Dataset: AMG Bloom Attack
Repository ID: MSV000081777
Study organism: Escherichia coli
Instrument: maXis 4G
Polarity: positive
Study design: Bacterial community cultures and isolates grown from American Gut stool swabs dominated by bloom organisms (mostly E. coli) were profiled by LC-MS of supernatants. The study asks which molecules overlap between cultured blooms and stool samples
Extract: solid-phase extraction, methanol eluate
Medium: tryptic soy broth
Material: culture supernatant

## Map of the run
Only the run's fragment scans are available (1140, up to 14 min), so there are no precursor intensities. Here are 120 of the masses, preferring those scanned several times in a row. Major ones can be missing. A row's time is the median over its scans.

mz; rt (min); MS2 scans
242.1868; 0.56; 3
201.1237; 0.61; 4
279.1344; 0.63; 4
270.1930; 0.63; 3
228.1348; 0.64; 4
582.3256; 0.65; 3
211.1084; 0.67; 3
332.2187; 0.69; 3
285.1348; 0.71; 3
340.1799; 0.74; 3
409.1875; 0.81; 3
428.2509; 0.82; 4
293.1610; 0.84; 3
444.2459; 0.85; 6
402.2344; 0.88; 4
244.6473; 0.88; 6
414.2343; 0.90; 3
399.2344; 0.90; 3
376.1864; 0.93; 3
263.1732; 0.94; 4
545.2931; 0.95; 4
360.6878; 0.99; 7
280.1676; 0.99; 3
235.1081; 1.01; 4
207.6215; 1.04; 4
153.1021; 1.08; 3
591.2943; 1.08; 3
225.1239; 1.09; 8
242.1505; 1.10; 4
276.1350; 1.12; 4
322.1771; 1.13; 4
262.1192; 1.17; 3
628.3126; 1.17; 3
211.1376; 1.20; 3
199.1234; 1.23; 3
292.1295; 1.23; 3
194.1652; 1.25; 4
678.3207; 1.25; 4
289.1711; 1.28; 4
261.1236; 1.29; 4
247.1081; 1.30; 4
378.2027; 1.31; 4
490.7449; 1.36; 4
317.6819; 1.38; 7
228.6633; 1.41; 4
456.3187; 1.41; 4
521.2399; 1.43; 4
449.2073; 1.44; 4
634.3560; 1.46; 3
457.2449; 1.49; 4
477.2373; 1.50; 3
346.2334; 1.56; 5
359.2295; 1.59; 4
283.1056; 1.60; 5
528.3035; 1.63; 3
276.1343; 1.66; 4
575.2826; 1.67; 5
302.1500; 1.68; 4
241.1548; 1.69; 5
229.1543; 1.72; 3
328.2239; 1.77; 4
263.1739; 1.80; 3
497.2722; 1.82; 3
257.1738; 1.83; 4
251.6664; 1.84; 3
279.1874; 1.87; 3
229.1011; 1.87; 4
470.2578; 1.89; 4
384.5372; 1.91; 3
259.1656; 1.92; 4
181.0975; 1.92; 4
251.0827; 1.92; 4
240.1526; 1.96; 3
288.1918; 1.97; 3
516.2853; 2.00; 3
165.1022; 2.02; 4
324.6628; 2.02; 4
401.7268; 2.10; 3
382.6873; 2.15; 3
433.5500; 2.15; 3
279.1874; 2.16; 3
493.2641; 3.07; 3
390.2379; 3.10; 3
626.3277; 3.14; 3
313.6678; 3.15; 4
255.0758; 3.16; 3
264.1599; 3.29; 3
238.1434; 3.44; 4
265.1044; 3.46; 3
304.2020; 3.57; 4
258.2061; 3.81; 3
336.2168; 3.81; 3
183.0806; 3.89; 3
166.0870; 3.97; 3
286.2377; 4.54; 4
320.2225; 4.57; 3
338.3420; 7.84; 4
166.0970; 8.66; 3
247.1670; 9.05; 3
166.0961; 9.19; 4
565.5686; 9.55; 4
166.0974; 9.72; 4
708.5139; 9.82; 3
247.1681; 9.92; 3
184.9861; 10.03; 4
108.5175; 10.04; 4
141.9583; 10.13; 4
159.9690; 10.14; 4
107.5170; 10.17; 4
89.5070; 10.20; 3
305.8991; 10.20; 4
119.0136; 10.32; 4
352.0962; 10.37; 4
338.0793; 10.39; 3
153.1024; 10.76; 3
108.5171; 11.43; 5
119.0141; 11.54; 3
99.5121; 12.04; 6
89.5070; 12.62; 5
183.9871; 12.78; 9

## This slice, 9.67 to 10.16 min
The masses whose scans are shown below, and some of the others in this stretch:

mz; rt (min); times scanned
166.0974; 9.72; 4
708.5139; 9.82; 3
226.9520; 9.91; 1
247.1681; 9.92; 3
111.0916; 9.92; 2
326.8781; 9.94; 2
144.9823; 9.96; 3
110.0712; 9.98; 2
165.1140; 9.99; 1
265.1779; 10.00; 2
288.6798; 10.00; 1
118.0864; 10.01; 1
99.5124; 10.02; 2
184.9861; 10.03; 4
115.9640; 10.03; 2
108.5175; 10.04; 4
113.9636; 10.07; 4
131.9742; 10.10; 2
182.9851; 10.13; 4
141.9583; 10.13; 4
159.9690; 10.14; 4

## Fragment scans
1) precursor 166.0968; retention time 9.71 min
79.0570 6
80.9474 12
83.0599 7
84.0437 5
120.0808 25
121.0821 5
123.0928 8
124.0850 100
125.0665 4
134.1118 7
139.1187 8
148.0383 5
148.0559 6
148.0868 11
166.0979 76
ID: Ion C8H12N3O+, likely [M+H]+ of C8H11N3O; structure open. Confidence 0.85.
Annotated peaks: 166.0979 precursor; 148.0868 C8H10N3+; 124.0850 C6H10N3+; 123.0928 C7H11N2+; 84.0437 C4H6NO+; 83.0599 C4H7N2+

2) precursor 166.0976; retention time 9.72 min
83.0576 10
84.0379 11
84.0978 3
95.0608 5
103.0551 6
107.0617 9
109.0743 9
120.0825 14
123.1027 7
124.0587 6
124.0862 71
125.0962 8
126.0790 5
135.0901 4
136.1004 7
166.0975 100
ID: Ion C8H12N3O+, likely [M+H]+ of C8H11N3O; structure open. A better scan would help confirm this. Confidence 0.79.
Annotated peaks: 166.0975 precursor; 124.0862 C6H10N3+; 109.0743 C6H9N2+; 107.0617 C6H7N2+; 95.0608 C5H7N2+

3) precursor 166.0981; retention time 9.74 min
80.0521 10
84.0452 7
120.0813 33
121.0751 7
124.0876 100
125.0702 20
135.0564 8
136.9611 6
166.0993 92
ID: Precursor loses C2H2O to 124.0876. Tentative formulas, best first: C8H12N3O+ 0.56. Top candidate: [M+H]+ of C8H11N3O. Under C8H12N3O+: assigned ions: 135.0564 C7H7N2O+, 125.0702 C6H9N2O+, 124.0876 C6H10N3+, 121.0751 C7H9N2+, 84.0452 C4H6NO+.

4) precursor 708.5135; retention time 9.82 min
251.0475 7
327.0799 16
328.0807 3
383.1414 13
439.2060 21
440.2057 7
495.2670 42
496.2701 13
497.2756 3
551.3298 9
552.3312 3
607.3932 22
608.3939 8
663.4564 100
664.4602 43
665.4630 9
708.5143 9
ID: Precursor loses C2H7N to 663.4564. Tentative formulas, best first: C37H75NO9P+ 0.13.

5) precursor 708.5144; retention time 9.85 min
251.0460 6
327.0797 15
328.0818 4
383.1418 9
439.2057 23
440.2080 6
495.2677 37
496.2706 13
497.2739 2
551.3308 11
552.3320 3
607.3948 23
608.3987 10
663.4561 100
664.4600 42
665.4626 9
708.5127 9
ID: Precursor loses C2H7N to 663.4561. Tentative formulas, best first: C37H75NO9P+ 0.16.

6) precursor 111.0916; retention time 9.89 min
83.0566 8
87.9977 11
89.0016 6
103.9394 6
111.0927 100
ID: Tentative composition C6H11N2+.

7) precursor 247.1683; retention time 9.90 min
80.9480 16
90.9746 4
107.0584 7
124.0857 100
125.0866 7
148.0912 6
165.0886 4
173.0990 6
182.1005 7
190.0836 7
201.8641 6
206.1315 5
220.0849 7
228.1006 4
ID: Tentative composition C12H19N6+. A better scan would help confirm this. Confidence 0.90.
Annotated peaks: 165.0886 C6H9N6+; 124.0857 C6H10N3+; 107.0584 C6H7N2+

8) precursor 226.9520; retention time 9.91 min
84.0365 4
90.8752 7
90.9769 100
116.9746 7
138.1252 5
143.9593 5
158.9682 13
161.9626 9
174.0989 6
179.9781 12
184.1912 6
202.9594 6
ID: Reads as salt cluster ion. Confidence 0.80.

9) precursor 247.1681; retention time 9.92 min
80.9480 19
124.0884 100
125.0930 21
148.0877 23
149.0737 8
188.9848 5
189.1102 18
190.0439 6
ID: Tentative composition C16H23O2+. Confidence 0.54.

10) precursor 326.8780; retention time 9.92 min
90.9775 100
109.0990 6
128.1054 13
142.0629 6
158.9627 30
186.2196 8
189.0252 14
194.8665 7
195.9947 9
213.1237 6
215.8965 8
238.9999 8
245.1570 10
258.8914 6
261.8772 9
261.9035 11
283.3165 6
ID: Reads as salt cluster ion (C2H6O6Cl2Na4K+). A better scan would help confirm this. Confidence 0.92.

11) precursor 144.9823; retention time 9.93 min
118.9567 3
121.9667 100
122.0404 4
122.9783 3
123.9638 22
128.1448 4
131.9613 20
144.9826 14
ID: Reads as inorganic or metal-containing ion. Confidence 0.80.

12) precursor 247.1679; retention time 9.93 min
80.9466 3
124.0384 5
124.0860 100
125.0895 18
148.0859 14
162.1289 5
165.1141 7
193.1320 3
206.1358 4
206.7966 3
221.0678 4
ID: The ion is C12H19N6+. A better scan would help confirm this. Confidence 0.90.
Annotated peaks: 165.1141 C8H13N4+; 148.0859 C8H10N3+; 124.0860 C6H10N3+

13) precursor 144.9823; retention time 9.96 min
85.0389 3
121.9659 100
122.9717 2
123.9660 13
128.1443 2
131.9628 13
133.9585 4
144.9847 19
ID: Reads as inorganic or metal-containing ion. Confidence 0.80.

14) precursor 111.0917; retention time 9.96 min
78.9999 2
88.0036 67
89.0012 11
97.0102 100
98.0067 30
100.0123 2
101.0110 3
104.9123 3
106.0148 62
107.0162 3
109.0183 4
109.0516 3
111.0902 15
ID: Tentative composition C6H11N2+. A better scan would help confirm this. Some main peaks are unassigned, so the spectrum may be mixed.

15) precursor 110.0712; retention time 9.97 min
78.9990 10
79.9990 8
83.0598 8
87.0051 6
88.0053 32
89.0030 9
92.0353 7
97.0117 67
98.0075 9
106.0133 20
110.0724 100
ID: Ion C5H8N3+, likely [M+H]+ of C5H7N3; structure open. Some main peaks are unassigned, so the spectrum may be mixed.

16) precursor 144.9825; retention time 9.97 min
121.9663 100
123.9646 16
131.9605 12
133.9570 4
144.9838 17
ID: Tentative composition C5H2N2NaS+. A better scan would help confirm this. Some main peaks are unassigned, so the spectrum may be mixed.

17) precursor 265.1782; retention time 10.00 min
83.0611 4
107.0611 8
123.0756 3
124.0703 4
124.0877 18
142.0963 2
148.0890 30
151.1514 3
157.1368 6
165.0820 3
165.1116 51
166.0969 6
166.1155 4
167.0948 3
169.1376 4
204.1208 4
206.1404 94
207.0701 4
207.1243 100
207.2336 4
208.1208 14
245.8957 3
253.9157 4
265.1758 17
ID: Tentative composition C12H21N6O+. This ion alone may not settle the call. Confidence 0.58.
Annotated peaks: 265.1758 precursor; 208.1208 C9H14N5O+; 207.1243 C10H15N4O+; 206.1404 C10H16N5+; 166.0969 C8H12N3O+; 165.1116 C8H13N4+; 107.0611 C6H7N2+

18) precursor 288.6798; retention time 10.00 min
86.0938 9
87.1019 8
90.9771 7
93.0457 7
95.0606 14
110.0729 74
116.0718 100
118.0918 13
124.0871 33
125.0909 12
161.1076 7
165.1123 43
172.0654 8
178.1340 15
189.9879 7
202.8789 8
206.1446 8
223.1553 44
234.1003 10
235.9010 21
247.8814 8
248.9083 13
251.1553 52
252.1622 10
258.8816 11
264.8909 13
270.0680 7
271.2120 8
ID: Unknown.

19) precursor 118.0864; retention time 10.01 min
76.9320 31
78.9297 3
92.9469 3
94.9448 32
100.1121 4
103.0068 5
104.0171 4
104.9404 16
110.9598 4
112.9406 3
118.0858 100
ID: The ion is C5H12NO2+. A better scan would help confirm this.

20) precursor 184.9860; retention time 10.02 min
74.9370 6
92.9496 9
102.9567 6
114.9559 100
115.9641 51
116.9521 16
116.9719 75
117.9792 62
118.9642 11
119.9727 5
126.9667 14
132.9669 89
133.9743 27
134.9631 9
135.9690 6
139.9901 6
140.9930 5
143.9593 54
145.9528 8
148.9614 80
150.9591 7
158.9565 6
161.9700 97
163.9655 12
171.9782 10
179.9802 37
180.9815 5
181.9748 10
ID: Reads as inorganic or metal-containing ion. Confidence 0.80.

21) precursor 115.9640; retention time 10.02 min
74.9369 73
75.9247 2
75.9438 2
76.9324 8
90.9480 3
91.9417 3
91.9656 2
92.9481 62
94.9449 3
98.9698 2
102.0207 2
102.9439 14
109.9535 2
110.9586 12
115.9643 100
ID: Reads as inorganic or metal-containing ion. Confidence 0.80.

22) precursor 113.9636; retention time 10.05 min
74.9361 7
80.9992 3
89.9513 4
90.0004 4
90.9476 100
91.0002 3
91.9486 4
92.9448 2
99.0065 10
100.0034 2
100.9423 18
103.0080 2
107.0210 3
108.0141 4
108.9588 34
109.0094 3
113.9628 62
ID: Reads as inorganic or metal-containing ion. Confidence 0.80.

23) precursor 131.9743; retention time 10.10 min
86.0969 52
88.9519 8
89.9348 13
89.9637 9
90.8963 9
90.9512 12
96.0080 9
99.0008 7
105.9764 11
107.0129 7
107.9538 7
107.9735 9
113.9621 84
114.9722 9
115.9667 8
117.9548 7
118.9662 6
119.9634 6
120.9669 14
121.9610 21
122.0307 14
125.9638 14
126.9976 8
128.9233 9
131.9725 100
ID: Reads as inorganic or metal-containing ion. A better scan would help confirm this. Confidence 0.78.

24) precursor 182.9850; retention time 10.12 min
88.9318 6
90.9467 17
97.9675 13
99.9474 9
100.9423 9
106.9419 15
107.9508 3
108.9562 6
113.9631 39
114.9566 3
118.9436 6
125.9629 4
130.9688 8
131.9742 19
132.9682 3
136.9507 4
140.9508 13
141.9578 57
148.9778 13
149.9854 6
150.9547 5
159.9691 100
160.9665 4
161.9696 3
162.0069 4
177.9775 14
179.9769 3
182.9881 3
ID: Reads as inorganic or metal-containing ion. Confidence 0.80.

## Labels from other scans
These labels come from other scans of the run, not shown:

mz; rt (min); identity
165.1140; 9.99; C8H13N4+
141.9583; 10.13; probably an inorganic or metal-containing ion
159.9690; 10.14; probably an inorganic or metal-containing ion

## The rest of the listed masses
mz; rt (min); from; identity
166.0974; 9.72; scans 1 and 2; probably C8H11N3O [M+H]+
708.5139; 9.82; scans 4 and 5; unknown
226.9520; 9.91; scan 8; probably a salt cluster ion
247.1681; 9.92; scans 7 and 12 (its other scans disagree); tentatively C12H19N6+
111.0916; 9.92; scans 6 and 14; tentatively C6H11N2+
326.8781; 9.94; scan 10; probably a salt cluster ion
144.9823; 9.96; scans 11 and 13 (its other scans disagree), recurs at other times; probably an inorganic or metal-containing ion (perhaps background, or a peak's tail)
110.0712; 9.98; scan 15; probably C5H7N3 [M+H]+ (the spectrum may be mixed)
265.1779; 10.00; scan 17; tentatively C12H21N6O+
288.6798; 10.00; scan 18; unknown
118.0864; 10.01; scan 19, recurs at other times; probably C5H12NO2+ (perhaps background, or a peak's tail)
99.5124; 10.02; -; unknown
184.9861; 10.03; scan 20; probably an inorganic or metal-containing ion
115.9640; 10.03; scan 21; probably an inorganic or metal-containing ion
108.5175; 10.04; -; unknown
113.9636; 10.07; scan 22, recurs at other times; probably an inorganic or metal-containing ion (perhaps background, or a peak's tail)
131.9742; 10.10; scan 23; probably an inorganic or metal-containing ion
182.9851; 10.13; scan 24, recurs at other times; probably an inorganic or metal-containing ion (perhaps background, or a peak's tail)